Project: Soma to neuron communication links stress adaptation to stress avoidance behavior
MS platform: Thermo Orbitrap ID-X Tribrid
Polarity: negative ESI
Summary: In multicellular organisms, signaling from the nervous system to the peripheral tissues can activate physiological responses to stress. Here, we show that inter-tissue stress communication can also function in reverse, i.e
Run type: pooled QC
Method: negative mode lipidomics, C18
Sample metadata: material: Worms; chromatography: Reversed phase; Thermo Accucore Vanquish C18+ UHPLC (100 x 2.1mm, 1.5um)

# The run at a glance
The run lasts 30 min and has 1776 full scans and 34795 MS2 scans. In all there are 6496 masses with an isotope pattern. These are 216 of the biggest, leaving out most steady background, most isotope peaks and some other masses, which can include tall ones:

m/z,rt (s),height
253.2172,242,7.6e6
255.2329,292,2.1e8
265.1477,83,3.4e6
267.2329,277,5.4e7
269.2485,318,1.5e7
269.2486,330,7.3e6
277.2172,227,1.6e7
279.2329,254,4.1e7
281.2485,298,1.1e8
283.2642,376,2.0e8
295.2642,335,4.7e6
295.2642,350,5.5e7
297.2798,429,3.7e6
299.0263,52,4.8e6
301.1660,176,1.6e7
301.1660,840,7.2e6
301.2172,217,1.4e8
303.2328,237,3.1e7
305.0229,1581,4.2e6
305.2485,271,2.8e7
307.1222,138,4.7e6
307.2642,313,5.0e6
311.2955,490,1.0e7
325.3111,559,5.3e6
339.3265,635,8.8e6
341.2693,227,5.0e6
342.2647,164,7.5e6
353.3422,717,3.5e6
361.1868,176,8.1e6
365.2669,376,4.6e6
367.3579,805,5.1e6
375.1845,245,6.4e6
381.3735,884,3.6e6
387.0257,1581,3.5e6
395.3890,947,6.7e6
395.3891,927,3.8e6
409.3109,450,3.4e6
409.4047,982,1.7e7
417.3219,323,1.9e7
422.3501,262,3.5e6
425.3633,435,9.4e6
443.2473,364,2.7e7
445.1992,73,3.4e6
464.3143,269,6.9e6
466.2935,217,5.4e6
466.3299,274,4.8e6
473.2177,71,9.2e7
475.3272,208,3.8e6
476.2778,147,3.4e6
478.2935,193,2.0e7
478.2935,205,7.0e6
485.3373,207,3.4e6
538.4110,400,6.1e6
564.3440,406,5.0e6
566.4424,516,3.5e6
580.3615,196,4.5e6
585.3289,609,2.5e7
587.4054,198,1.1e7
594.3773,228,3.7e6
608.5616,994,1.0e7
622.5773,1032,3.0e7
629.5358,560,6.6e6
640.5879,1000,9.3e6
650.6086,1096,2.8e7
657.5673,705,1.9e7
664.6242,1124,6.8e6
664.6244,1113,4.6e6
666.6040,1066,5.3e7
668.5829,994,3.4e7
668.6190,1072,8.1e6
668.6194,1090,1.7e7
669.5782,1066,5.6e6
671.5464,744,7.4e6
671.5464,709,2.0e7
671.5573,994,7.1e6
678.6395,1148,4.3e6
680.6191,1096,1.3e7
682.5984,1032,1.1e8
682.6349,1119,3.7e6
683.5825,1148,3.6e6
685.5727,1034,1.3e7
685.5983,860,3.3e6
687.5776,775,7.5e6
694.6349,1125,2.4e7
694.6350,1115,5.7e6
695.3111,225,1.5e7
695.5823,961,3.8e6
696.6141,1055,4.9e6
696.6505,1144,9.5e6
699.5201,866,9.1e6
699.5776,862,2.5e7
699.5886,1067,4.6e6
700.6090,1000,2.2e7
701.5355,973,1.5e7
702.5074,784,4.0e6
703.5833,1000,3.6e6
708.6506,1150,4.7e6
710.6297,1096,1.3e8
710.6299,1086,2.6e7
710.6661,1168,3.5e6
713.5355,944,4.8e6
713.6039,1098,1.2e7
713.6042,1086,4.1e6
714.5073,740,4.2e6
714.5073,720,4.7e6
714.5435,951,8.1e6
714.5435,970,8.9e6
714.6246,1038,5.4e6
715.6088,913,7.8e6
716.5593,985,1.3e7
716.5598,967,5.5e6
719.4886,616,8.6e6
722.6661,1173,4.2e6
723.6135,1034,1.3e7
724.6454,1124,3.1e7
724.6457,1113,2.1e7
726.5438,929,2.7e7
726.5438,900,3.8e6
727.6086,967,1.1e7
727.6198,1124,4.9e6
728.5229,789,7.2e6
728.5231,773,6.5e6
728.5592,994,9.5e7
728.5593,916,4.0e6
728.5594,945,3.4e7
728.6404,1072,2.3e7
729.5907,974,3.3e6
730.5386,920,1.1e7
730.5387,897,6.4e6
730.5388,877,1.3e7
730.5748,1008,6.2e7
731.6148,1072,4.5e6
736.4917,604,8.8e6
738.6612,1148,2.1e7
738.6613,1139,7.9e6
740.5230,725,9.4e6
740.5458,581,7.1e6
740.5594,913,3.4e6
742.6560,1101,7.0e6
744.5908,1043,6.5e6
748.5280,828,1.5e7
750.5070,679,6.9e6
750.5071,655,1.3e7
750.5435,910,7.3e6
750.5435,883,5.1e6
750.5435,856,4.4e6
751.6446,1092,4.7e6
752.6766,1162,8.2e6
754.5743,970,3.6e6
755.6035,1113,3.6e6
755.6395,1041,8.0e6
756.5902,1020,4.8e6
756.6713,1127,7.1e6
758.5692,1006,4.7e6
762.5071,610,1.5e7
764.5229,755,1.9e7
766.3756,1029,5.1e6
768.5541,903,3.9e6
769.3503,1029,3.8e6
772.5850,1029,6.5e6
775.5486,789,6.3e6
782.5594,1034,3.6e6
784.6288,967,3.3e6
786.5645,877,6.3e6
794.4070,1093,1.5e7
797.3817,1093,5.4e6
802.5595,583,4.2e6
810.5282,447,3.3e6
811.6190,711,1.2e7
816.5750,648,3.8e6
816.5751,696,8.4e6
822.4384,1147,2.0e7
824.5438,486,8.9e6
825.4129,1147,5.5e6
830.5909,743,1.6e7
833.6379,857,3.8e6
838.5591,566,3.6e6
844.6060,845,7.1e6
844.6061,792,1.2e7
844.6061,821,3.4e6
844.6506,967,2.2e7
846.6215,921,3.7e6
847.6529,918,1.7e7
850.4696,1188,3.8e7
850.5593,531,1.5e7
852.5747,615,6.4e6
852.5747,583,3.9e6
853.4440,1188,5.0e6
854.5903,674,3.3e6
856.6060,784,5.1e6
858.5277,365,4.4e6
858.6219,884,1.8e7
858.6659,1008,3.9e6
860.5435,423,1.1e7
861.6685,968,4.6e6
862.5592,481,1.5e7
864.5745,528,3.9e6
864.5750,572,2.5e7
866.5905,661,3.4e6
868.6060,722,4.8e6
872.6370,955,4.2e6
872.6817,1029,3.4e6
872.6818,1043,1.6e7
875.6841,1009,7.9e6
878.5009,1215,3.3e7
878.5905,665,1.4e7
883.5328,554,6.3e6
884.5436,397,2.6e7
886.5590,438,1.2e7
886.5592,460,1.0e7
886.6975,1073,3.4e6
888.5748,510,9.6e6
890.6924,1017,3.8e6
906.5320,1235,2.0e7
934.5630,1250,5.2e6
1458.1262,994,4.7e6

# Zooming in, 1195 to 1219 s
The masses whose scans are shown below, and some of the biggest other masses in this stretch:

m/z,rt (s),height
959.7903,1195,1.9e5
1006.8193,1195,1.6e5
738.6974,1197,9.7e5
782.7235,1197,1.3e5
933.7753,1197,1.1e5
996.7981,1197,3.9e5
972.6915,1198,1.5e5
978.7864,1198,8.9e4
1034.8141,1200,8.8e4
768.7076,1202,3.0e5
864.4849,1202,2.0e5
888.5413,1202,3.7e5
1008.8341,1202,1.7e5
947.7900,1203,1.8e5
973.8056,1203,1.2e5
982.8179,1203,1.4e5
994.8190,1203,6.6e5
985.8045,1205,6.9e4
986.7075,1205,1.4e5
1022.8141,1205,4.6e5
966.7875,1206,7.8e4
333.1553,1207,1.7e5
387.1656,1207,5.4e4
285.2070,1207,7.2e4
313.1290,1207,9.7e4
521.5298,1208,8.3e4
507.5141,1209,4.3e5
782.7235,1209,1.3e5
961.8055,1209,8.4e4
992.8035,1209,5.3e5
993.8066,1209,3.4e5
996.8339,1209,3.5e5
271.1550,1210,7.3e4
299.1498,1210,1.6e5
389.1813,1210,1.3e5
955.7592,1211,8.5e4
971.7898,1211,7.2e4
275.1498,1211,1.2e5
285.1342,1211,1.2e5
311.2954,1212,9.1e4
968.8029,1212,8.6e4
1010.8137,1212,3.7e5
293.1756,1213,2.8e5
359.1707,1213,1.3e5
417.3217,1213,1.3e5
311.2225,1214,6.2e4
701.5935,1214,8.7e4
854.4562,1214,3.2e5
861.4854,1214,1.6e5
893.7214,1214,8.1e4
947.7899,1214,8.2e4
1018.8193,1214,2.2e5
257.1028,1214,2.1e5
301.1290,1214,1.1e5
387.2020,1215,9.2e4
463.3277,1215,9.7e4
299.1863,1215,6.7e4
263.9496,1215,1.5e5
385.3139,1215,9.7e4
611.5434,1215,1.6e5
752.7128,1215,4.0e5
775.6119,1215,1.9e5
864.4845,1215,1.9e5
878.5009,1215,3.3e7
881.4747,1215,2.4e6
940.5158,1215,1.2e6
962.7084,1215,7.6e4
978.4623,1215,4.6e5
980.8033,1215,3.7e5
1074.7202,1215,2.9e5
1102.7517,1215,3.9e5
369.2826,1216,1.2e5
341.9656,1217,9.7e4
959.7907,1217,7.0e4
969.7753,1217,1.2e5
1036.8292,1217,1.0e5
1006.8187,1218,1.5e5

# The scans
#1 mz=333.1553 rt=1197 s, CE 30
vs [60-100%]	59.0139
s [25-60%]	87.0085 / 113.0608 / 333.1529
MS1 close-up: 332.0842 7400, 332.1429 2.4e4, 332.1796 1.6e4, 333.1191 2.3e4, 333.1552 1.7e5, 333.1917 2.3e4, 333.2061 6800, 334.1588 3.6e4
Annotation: Best ion formula, uncertain: C15H25O8-.
Annotated peaks: 59.0139 C2H3O2-; 87.0085 C3H3O3-; 113.0608 C6H9O2-; 333.1529 C15H25O8- (precursor)

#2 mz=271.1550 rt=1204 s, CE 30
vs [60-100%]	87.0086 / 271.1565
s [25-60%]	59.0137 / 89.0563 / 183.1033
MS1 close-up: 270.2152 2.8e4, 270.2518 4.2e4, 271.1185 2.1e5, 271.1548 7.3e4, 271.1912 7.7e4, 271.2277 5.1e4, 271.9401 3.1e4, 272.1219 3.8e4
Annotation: Best ion formula, uncertain: C14H23O5-. The spectrum may be mixed.
Annotated peaks: 59.0137 C2H3O2-; 87.0086 C3H3O3-; 183.1033 C10H15O3- (loss of C4H8O2); 271.1565 C14H23O5- (precursor)

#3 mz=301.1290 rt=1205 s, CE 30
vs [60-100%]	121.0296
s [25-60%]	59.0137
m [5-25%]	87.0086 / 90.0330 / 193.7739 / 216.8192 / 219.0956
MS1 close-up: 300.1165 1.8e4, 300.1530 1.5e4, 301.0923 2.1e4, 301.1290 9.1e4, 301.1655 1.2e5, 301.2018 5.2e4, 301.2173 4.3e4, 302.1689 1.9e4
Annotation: Best ion formula, uncertain: C14H21O7-. The spectrum may be mixed.
Annotated peaks: 59.0137 C2H3O2-; 87.0086 C3H3O3-; 121.0296 C7H5O2-

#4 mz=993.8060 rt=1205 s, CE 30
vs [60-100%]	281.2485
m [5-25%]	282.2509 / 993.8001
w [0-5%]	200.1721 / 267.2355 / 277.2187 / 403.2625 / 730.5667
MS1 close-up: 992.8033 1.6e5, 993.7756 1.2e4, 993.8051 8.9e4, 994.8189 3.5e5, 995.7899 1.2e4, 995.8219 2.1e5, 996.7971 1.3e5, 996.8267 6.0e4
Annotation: [M-H]- of C59H112NO8P; a weak lead is CCCCCCCCC=CCCCCCCCCCCC=COCC(COP(=O)(O)OCCNC(=O)CCCCCCCCCCCCC)OC(=O)CCCCC=CCCCCCCCCCCC or something close to it. Class: Glycerophospholipids. What was isolated is the M+1 isotope of that ion.

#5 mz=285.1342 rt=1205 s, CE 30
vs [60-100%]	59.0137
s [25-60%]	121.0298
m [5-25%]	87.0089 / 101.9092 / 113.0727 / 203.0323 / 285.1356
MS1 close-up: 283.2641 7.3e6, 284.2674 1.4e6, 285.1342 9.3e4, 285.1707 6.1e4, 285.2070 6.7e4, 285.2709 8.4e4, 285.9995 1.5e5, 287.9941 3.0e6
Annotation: Best ion formula, uncertain: C14H21O6-. The spectrum may be mixed.
Annotated peaks: 59.0137 C2H3O2-; 87.0089 C3H3O3-; 121.0298 C7H5O2-; 285.1356 C14H21O6- (precursor)

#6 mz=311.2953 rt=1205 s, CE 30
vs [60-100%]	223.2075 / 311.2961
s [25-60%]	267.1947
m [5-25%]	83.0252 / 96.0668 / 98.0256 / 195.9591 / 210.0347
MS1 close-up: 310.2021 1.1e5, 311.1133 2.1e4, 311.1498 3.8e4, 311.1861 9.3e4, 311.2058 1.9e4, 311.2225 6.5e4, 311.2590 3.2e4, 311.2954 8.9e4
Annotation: Likely formula C20H40O2 ([M-H]-, ion C20H39O2-). The spectrum may be mixed.

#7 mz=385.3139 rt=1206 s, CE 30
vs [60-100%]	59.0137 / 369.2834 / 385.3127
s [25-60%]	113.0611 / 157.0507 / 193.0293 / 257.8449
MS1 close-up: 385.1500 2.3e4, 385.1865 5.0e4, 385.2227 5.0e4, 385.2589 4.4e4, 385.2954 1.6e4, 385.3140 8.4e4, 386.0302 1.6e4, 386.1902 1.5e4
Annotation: Best ion formula, uncertain: C23H45O2S-. This scan alone may not settle the call. The spectrum may be mixed.
Annotated peaks: 59.0137 C2H3O2-; 113.0611 C6H9O2-; 369.2834 C22H41O2S- (loss of CH4); 385.3127 C23H45O2S- (precursor)

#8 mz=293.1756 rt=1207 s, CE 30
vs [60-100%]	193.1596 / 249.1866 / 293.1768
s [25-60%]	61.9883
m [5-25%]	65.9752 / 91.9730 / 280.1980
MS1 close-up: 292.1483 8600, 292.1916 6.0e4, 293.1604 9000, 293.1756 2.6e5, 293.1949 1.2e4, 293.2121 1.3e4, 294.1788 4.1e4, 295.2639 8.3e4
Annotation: Composition C17H25O4-; not identified further. This scan alone may not settle the call.
Annotated peaks: 193.1596 C13H21O-; 249.1866 C16H25O2- (loss of CO2); 293.1768 C17H25O4- (precursor)

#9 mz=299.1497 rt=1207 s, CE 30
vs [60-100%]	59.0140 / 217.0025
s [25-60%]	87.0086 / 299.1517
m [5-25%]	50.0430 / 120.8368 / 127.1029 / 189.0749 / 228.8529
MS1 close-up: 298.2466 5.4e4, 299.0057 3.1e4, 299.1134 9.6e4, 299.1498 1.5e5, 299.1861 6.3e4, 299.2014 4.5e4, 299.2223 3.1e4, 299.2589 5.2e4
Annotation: Best ion formula, uncertain: C15H23O6-. This scan alone may not settle the call. The spectrum may be mixed.

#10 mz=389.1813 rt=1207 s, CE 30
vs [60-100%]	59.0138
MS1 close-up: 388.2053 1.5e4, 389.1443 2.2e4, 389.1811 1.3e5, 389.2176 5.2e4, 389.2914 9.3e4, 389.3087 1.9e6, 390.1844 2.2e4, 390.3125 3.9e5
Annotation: Best ion formula, uncertain: C18H29O9-. This scan alone may not settle the call. The spectrum may be mixed.
Annotated peaks: 59.0138 C2H3O2-

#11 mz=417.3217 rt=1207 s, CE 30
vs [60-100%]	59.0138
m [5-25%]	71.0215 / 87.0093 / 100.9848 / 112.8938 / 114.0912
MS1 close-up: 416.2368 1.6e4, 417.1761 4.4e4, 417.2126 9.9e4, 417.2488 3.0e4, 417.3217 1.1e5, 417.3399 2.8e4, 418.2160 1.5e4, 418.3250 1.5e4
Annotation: Best ion formula, uncertain: C23H45O6-. The spectrum may be mixed.
Annotated peaks: 59.0138 C2H3O2-; 87.0093 C3H3O3-

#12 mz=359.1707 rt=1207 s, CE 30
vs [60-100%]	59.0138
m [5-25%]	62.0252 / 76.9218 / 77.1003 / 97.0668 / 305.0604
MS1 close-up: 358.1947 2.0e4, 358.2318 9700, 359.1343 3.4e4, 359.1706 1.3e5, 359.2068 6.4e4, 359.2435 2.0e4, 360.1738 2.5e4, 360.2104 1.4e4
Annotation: Best ion formula, uncertain: C17H27O8-. The spectrum may be mixed.
Annotated peaks: 59.0138 C2H3O2-; 97.0668 C6H9O-

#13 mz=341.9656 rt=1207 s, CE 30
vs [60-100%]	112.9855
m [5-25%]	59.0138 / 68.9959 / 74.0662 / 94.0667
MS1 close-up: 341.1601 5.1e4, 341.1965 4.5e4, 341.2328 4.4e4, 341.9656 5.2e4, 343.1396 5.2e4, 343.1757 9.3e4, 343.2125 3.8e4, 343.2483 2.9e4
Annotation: No annotation. The spectrum may be mixed.

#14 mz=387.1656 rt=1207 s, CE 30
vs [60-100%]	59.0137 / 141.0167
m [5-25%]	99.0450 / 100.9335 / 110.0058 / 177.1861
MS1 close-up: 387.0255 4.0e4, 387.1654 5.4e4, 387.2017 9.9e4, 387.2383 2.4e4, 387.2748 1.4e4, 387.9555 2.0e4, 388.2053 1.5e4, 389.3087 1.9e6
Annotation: Best ion formula, uncertain: C18H27O9-. This scan alone may not settle the call. Much of the strong signal is not assigned to this ion. The spectrum may be mixed.

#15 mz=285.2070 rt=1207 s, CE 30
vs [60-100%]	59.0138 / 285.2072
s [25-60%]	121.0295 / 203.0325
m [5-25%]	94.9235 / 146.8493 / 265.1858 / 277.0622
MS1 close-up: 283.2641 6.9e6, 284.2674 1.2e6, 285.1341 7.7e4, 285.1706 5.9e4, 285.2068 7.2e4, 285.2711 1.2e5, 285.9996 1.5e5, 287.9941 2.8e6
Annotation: Composition C16H29O4-; not identified further. This scan alone may not settle the call. The spectrum may be mixed.
Annotated peaks: 59.0138 C2H3O2-; 121.0295 C7H5O2-; 285.2072 C16H29O4- (precursor)

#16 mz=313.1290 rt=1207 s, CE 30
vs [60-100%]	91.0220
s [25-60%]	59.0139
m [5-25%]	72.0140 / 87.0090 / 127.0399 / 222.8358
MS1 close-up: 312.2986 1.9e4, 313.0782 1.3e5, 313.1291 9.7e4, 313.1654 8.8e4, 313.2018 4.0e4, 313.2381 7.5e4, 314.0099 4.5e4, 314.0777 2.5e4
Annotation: Composition C15H21O7-; not identified further. This ion alone may not settle the call. Much of the strong signal is not assigned to this ion. The spectrum may be mixed.

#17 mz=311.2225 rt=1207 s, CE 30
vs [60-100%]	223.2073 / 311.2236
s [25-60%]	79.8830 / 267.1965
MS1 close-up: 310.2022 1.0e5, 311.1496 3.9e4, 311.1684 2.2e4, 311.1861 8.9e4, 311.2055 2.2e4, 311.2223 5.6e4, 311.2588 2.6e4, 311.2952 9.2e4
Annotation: Likely formula C18H32O4 ([M-H]-, ion C18H31O4-). The spectrum may be mixed.
Annotated peaks: 223.2073 C15H27O- (loss of C3H4O3); 267.1965 C16H27O3- (loss of C2H4O); 311.2236 C18H31O4- (precursor)

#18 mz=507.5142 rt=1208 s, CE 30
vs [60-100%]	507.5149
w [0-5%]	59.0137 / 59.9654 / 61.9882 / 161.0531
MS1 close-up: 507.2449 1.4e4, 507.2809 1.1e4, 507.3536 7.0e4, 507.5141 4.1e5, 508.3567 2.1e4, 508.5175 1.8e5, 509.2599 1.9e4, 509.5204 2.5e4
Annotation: Composition C34H67O2-; not identified further.
Annotated peaks: 59.0137 C2H3O2-; 507.5149 C34H67O2- (precursor)

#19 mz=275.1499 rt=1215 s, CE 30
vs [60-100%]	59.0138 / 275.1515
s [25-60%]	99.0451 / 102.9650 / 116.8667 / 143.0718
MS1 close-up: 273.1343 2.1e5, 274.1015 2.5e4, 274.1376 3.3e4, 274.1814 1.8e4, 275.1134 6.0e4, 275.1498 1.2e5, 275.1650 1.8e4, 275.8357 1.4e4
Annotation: Composition C13H23O6-; not identified further.
Annotated peaks: 59.0138 C2H3O2-; 99.0451 C5H7O2-; 143.0718 C7H11O3-; 275.1515 C13H23O6- (precursor)

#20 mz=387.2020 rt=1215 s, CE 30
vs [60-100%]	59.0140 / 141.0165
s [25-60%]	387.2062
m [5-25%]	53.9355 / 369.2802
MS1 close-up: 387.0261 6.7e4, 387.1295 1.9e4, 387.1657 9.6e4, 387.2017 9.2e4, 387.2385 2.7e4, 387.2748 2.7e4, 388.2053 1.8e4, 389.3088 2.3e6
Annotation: Best ion formula, uncertain: C19H31O8-. This scan alone may not settle the call. Much of the strong signal is not assigned to this ion. The spectrum may be mixed.

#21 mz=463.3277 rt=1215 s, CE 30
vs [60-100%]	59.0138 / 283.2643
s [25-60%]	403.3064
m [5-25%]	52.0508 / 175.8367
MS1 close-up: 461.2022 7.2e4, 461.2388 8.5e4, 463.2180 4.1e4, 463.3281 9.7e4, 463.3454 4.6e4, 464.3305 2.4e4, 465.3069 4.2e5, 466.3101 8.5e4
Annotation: Best ion formula, uncertain: C24H47O8-. This ion alone may not settle the call.
Annotated peaks: 59.0138 C2H3O2-; 283.2643 C18H35O2-; 403.3064 C22H43O6- (loss of C2H4O2)

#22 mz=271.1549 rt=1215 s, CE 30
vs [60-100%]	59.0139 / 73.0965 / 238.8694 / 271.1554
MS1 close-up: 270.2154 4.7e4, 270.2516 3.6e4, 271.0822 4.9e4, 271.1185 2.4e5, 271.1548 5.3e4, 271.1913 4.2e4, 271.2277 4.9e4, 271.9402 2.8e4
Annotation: Best ion formula, uncertain: C14H23O5-. This scan alone may not settle the call. The spectrum may be mixed.

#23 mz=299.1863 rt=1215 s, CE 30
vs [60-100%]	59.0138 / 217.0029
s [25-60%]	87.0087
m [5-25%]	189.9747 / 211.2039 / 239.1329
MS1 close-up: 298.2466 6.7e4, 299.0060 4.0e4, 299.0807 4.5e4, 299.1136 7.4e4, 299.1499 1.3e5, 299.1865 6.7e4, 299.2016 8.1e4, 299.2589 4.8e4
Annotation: Best ion formula, uncertain: C16H27O5-. This scan alone may not settle the call. The spectrum may be mixed.

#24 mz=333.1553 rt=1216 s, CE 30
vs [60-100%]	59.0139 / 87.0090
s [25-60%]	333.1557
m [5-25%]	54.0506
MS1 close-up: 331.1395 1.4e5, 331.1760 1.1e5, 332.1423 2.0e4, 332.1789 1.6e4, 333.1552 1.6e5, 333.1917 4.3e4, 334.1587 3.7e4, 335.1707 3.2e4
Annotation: Best ion formula, uncertain: C15H25O8-.
Annotated peaks: 59.0139 C2H3O2-; 87.0090 C3H3O3-; 333.1557 C15H25O8- (precursor)

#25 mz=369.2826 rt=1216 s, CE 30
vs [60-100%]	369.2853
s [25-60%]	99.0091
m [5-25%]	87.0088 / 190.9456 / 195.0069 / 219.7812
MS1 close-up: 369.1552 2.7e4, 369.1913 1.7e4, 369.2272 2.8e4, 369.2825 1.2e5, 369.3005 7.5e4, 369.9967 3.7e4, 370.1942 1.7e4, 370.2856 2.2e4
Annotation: Best ion formula, uncertain: C22H41O2S-. May be an in-source fragment. The spectrum may be mixed.

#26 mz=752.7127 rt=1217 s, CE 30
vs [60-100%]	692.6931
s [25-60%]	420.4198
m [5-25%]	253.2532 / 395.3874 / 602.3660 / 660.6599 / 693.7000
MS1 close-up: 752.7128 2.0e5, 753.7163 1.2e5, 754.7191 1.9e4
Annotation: Likely formula C45H91NO3 ([M+CH3COO]-, ion C47H94NO5-). Class: Sphingolipids.
Annotated peaks: 253.2532 C17H33O-; 692.6931 C45H90NO3- (loss of C2H4O2)

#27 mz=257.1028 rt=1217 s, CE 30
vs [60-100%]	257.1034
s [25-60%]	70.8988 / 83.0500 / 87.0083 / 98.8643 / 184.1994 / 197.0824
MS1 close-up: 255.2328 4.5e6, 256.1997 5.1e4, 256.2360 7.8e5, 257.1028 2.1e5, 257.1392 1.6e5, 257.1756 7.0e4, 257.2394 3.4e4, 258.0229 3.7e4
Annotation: Best ion formula, uncertain: C12H17O6-. The spectrum may be mixed.
Annotated peaks: 83.0500 C5H7O-; 87.0083 C3H3O3-; 197.0824 C10H13O4- (loss of C2H4O2); 257.1034 C12H17O6- (precursor)

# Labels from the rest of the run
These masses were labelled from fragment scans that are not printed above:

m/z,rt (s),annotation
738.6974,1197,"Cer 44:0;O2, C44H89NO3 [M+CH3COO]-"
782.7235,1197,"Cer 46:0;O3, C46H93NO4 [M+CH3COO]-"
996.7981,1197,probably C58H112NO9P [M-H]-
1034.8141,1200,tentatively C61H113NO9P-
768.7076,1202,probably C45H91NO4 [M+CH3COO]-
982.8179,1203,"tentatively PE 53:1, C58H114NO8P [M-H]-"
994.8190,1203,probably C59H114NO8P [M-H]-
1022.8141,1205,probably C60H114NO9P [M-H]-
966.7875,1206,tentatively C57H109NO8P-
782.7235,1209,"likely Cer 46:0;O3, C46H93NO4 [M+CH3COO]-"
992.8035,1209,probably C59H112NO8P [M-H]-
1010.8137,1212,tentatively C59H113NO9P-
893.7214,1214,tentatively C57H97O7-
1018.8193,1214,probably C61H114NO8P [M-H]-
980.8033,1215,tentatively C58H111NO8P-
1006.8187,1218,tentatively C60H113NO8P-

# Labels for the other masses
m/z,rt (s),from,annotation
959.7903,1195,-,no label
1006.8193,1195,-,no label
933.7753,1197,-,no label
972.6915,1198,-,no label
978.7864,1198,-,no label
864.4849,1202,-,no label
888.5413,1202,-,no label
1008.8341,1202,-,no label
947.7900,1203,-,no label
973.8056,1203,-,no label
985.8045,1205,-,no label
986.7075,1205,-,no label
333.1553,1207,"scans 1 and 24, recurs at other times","tentatively C15H25O8- (perhaps background, or a peak's tail)"
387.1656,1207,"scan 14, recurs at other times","tentatively C18H27O9- (the spectrum may be mixed) (perhaps background, or a peak's tail)"
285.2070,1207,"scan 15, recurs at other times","probably C16H29O4- (the spectrum may be mixed) (perhaps background, or a peak's tail)"
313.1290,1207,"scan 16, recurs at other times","probably C15H21O7- (the spectrum may be mixed) (perhaps background, or a peak's tail)"
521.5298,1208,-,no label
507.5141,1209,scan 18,C34H67O2-
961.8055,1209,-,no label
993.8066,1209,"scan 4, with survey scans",probably an isotope peak of 992.8035
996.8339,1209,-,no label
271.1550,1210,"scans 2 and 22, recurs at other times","tentatively C14H23O5- (the spectrum may be mixed) (perhaps background, or a peak's tail)"
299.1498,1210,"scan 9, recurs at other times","tentatively C15H23O6- (the spectrum may be mixed) (perhaps background, or a peak's tail)"
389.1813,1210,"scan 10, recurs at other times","tentatively C18H29O9- (the spectrum may be mixed) (perhaps background, or a peak's tail)"
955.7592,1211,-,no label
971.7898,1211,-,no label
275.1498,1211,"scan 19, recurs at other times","C13H23O6- (perhaps background, or a peak's tail)"
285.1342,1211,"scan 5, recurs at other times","tentatively C14H21O6- (the spectrum may be mixed) (perhaps background, or a peak's tail)"
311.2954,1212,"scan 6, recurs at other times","probably C20H40O2 [M-H]- (the spectrum may be mixed) (perhaps background, or a peak's tail)"
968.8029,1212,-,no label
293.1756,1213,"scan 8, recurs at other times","probably C17H25O4- (perhaps background, or a peak's tail)"
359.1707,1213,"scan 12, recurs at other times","tentatively C17H27O8- (the spectrum may be mixed) (perhaps background, or a peak's tail)"
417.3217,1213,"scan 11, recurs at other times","tentatively C23H45O6- (the spectrum may be mixed) (perhaps background, or a peak's tail)"
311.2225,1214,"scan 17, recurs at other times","probably C18H32O4 [M-H]- (the spectrum may be mixed) (perhaps background, or a peak's tail)"
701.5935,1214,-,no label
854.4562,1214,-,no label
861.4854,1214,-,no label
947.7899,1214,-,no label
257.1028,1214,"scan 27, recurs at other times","tentatively C12H17O6- (the spectrum may be mixed) (perhaps background, or a peak's tail)"
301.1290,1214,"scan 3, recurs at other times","tentatively C14H21O7- (the spectrum may be mixed) (perhaps background, or a peak's tail)"
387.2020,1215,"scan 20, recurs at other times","tentatively C19H31O8- (the spectrum may be mixed) (perhaps background, or a peak's tail)"
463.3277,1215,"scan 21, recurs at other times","tentatively C24H47O8- (perhaps background, or a peak's tail)"
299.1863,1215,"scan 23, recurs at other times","tentatively C16H27O5- (the spectrum may be mixed) (perhaps background, or a peak's tail)"
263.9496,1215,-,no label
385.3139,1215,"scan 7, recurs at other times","tentatively C23H45O2S- (the spectrum may be mixed) (perhaps background, or a peak's tail)"
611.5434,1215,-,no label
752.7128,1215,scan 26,probably C45H91NO3 [M+CH3COO]-
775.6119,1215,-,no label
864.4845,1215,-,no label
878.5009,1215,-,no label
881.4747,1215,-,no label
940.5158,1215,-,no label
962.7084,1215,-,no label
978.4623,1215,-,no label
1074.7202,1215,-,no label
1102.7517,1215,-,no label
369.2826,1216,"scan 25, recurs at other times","tentatively C22H41O2S- (the spectrum may be mixed) (perhaps background, or a peak's tail)"
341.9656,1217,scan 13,no label
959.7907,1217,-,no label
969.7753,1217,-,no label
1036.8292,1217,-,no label